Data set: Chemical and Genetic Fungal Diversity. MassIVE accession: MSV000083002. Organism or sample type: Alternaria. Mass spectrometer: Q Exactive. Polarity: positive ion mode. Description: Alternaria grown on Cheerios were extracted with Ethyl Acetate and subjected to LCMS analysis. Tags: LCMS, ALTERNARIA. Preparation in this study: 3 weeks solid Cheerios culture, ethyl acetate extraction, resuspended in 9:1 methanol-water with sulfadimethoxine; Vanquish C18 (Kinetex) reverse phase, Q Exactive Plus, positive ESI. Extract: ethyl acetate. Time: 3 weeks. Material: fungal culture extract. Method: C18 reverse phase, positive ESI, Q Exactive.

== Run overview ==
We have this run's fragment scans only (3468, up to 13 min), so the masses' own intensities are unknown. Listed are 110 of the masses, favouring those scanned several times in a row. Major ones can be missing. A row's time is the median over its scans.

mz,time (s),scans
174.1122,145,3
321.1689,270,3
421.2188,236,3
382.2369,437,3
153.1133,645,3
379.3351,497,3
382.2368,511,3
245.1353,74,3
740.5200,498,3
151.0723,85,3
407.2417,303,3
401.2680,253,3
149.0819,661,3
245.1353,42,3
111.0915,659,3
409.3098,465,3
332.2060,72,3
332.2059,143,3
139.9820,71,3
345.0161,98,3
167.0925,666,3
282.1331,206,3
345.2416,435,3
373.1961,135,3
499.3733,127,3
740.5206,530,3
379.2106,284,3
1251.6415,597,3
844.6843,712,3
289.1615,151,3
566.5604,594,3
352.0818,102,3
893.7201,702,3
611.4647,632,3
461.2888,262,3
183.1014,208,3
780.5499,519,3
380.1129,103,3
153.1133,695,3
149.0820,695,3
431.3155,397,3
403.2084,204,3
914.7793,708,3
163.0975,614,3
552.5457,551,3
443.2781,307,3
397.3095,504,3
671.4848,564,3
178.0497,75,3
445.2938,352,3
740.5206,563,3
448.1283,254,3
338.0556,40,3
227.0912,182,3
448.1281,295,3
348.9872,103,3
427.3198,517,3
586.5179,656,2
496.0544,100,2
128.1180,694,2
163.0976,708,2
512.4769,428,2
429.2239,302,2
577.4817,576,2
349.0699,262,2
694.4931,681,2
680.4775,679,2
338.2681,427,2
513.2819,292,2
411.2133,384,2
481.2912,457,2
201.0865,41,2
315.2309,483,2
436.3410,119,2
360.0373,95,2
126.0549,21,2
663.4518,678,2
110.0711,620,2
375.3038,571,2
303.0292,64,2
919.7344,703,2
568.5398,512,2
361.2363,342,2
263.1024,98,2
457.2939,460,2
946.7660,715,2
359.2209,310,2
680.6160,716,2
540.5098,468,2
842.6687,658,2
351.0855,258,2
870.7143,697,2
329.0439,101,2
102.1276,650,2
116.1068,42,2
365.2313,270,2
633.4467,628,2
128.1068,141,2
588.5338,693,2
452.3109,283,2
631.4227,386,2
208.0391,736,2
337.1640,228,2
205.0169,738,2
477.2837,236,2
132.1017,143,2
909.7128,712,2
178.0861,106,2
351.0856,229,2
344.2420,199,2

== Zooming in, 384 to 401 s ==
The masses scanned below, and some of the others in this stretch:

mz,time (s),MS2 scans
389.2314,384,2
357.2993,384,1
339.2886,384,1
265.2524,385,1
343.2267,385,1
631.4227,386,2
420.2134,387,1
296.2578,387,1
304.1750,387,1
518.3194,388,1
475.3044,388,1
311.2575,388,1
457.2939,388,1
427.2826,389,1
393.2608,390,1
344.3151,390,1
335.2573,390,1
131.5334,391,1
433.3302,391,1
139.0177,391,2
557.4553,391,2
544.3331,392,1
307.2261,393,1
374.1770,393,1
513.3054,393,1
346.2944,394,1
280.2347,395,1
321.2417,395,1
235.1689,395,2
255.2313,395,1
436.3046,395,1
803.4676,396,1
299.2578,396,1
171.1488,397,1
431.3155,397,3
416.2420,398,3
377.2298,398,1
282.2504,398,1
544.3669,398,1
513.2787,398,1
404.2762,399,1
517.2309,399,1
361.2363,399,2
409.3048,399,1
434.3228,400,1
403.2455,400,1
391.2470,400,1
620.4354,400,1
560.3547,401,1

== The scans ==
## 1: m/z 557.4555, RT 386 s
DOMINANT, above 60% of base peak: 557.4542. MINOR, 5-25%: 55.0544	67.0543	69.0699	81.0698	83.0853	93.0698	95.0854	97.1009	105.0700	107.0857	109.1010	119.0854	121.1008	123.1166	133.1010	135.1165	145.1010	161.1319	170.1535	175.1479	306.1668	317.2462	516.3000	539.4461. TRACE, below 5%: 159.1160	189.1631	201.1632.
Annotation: Fragment formulas: 109.1010 C8H13+, 95.0854 C7H11+, 83.0853 C6H11+, 81.0698 C6H9+, 69.0699 C5H9+, 67.0543 C5H7+. Composition C36H61O4+; not identified further.

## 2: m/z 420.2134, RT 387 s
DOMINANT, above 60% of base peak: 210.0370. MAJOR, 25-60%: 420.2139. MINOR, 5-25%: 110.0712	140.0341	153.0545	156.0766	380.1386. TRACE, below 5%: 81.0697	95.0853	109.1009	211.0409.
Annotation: Tentative composition C24H31NNaO4+. Possibly formed in the source. Some main peaks are unassigned, so the spectrum may be mixed.

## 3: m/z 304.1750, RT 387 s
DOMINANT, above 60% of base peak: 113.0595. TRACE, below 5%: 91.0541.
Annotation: Peaks explained: 113.0595 C6H9O2+, 91.0541 C7H7+. [M+NH4]+ of C14H22O6; a weak lead is C=C(C)C(=O)OCCOCCOCCOC(=O)C(=C)C or something close to it.
Chance of each structure for C14H22O6 [M+NH4]+:
  C=C(C)C(=O)OCCOCCOCCOC(=O)C(=C)C 0.43
  something else 0.57

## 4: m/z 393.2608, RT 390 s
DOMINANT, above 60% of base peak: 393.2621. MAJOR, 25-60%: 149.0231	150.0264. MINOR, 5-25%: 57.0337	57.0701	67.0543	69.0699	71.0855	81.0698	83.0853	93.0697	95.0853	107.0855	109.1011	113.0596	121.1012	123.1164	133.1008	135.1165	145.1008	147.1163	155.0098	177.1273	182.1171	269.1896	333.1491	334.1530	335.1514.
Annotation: Likely formula C21H38O5 ([M+Na]+, ion C21H38NaO5+). A better scan would help confirm this.

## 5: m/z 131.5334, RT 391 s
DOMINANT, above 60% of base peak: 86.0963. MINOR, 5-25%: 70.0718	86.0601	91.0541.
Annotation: No annotation.

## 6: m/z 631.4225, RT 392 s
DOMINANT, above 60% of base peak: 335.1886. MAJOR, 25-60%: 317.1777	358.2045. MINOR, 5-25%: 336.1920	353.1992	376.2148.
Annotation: Tentative composition C33H60NO10+. What was isolated is the M+1 isotope of that ion.

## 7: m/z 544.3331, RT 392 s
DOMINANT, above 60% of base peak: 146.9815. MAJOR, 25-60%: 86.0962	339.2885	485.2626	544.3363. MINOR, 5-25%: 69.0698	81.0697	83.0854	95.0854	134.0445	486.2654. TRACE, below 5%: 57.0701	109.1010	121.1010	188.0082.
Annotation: Fragments with one fitting formula: 95.0854 C7H11+, 86.0962 C5H12N+, 83.0854 C6H11+, 81.0697 C6H9+, 69.0698 C5H9+.

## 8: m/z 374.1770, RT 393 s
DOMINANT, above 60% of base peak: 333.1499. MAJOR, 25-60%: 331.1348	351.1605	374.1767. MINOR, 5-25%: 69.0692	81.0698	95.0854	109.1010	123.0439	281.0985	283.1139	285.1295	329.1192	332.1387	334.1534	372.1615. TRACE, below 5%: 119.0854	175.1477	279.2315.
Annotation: Reads as metal adduct ion.

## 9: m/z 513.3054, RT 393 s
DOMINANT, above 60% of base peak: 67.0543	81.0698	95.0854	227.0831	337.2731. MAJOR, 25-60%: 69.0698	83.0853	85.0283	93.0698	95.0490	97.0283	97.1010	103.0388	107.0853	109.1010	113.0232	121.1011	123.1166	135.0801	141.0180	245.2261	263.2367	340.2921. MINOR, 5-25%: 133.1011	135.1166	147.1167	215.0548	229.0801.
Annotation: Likely formula C27H46O10 ([M+H-H2O]+, ion C27H45O9+). A better scan would help confirm this.

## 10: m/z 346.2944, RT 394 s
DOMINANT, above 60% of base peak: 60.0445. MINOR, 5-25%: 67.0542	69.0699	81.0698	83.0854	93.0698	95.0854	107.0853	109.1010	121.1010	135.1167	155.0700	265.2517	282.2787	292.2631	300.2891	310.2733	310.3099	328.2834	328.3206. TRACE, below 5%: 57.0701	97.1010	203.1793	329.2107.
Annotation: Fragments: 282.2787 C18H36NO+, 60.0445 C2H6NO+. [M+H]+ of C19H39NO4; a weak lead is N-[(2S,3S,4R)-1,3,4-trihydroxyoctadecan-2-yl]formamide, CCCCCCCCCCCCCCC(O)C(O)C(CO)NC=O or something close to it.
Chance of each structure for C19H39NO4 [M+H]+:
  N-[(2S,3S,4R)-1,3,4-trihydroxyoctadecan-2-yl]formamide, CCCCCCCCCCCCCCC(O)C(O)C(CO)NC=O 0.11
  something else 0.89

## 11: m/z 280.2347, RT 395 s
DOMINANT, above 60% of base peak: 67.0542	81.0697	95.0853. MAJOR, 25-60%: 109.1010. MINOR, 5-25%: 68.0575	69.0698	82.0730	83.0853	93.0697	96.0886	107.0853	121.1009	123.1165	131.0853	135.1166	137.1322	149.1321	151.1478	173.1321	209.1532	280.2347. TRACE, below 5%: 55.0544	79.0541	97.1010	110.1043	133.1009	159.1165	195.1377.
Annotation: Composition C18H31O2+; not identified further. What was isolated is the M+1 isotope of that ion.

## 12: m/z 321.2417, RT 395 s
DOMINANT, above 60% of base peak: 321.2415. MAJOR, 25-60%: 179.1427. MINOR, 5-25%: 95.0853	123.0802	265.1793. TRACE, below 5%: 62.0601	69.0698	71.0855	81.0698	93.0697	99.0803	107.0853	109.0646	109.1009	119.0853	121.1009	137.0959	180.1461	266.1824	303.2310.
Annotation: Assigned ions: 265.1793 C16H25O3+, 179.1427 C12H19O+, 123.0802 C8H11O+, 95.0853 C7H11+. Tentatively the lipid FA 20:4;O (C20H32O3, [M+H]+).

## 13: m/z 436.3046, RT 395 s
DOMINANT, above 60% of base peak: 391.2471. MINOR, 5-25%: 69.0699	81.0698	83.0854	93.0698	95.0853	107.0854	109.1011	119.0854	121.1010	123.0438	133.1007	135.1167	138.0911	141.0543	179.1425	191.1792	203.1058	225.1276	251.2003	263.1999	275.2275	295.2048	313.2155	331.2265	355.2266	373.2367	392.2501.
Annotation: Fragments: 391.2471 C23H35O5+, 373.2367 C23H33O4+. Likely formula C25H38O5 ([M+NH4]+, ion C25H42NO5+).

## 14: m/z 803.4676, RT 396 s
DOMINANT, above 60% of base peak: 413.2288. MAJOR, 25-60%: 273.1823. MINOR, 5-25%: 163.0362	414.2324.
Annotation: Assigned ions: 413.2288 C23H34NaO5+, 273.1823 C16H26NaO2+, 163.0362 C7H8NaO3+. Tentative composition C46H68NaO10+.

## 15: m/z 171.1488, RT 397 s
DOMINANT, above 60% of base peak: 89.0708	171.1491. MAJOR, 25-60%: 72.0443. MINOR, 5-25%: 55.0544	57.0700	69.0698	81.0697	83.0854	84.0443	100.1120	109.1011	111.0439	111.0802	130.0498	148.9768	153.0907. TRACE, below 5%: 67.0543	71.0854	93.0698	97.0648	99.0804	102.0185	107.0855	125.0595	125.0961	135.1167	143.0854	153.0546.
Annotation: Likely formula C9H18N2O ([M+H]+, ion C9H19N2O+). A better scan would help confirm this.

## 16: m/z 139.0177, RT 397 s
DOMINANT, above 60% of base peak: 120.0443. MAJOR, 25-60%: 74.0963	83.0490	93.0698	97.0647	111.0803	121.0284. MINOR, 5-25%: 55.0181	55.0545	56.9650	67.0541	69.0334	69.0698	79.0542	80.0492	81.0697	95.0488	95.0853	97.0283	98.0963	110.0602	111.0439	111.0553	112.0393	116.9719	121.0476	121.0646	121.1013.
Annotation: Reads as calcium adduct ion (CaC4H7N2O+). A better scan would help confirm this.

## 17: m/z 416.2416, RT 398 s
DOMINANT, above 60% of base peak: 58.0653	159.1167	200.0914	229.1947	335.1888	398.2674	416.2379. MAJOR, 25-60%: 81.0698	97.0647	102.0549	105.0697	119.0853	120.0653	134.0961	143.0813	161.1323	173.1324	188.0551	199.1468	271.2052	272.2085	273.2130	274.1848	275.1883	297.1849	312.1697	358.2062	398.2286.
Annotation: Peaks explained: 229.1947 C17H25+, 58.0653 C3H8N+. Likely formula C24H33NO5 ([M+H]+, ion C24H34NO5+).

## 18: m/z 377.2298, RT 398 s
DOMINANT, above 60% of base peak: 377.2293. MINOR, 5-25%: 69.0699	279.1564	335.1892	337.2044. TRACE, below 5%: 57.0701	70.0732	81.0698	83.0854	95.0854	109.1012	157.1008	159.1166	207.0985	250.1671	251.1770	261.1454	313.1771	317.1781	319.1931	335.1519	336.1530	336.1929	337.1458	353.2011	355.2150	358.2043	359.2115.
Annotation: Tentative composition C20H34NaO5+. A better scan would help confirm this.

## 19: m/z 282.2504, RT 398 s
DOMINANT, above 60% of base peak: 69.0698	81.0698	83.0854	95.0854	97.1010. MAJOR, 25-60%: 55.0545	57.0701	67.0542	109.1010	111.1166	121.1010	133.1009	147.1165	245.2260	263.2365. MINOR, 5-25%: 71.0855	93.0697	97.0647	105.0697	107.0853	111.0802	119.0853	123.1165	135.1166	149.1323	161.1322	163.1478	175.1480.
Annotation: Composition C18H33O2+; not identified further. What was isolated is the M+1 isotope of that ion.

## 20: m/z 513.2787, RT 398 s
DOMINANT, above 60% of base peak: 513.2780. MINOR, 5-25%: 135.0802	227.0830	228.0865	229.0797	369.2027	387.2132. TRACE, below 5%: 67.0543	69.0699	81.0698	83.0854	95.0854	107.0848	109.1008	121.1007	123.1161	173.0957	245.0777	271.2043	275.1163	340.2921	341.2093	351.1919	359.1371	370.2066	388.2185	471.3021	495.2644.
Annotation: Fragments with one fitting formula: 135.0802 C9H11O+, 95.0854 C7H11+, 81.0698 C6H9+, 69.0699 C5H9+, 67.0543 C5H7+.

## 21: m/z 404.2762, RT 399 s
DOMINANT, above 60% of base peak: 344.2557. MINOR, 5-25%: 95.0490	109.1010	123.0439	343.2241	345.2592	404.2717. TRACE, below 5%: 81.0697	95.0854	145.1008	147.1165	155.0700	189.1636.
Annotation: Assigned ions: 344.2557 C20H35NNaO2+, 343.2241 C20H32NaO3+, 109.1010 C8H13+, 95.0490 C6H7O+. Tentative composition C22H39NNaO4+.

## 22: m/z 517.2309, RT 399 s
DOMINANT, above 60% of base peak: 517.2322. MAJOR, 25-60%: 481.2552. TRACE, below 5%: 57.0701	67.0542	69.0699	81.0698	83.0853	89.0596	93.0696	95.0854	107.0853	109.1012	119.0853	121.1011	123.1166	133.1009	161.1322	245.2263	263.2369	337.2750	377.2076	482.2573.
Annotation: Likely formula C27H39ClO6 ([M+Na]+, ion C27H39ClNaO6+). A better scan would help confirm this.

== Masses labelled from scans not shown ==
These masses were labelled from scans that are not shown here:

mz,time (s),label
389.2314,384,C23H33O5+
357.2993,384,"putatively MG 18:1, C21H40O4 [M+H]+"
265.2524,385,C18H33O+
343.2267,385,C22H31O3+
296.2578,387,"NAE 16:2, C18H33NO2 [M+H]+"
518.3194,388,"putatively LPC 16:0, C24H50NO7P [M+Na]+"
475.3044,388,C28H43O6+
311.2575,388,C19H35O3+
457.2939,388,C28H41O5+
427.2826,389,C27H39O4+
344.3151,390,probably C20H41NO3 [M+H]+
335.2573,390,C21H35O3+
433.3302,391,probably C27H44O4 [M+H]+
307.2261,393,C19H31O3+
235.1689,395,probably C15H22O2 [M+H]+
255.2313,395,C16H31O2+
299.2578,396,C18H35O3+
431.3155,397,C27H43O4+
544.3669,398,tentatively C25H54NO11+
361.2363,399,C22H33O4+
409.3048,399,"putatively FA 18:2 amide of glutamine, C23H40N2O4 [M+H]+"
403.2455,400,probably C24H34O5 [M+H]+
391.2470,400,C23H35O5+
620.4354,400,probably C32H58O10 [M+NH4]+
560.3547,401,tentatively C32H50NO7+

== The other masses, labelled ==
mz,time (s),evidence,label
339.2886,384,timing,probably [M+H-H2O]+ of the molecule that gives 357.2993 (putatively MG 18:1)
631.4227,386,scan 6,perhaps an isotope peak of C33H60NO10+
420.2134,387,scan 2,tentatively C24H31NNaO4+ (the spectrum may be mixed)
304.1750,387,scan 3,"tentatively C=C(C)C(=O)OCCOCCOCCOC(=O)C(=C)C or an isomer, C14H22O6 [M+NH4]+, usually a lab contaminant"
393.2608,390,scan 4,probably C21H38O5 [M+Na]+
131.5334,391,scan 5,unknown
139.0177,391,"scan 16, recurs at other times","probably a calcium adduct ion (perhaps background, or a peak's tail)"
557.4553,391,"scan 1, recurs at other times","C36H61O4+ (perhaps background, or a peak's tail)"
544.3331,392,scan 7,unknown
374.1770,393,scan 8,probably a metal adduct ion
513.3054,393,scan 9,probably C27H46O10 [M+H-H2O]+
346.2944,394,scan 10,"tentatively N-[(2S,3S,4R)-1,3,4-trihydroxyoctadecan-2-yl]formamide or an isomer, C19H39NO4 [M+H]+"
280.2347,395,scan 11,perhaps an isotope peak of C18H31O2+
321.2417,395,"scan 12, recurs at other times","tentatively FA 20:4;O, C20H32O3 [M+H]+ (perhaps background, or a peak's tail)"
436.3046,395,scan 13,probably C25H38O5 [M+NH4]+
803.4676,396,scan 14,tentatively C46H68NaO10+
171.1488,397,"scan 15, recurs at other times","probably C9H18N2O [M+H]+ (perhaps background, or a peak's tail)"
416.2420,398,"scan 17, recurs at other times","probably C24H33NO5 [M+H]+ (perhaps background, or a peak's tail)"
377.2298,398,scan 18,tentatively C20H34NaO5+
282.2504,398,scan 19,perhaps an isotope peak of C18H33O2+
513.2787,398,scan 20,unknown
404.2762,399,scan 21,tentatively C22H39NNaO4+
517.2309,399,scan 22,probably C27H39ClO6 [M+Na]+
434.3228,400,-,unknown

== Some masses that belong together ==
- At 384 s, 2 masses probably come from one molecule, putatively MG 18:1 (C21H40O4): 357.2993 [M+H]+ and 339.2886 [M+H-H2O]+.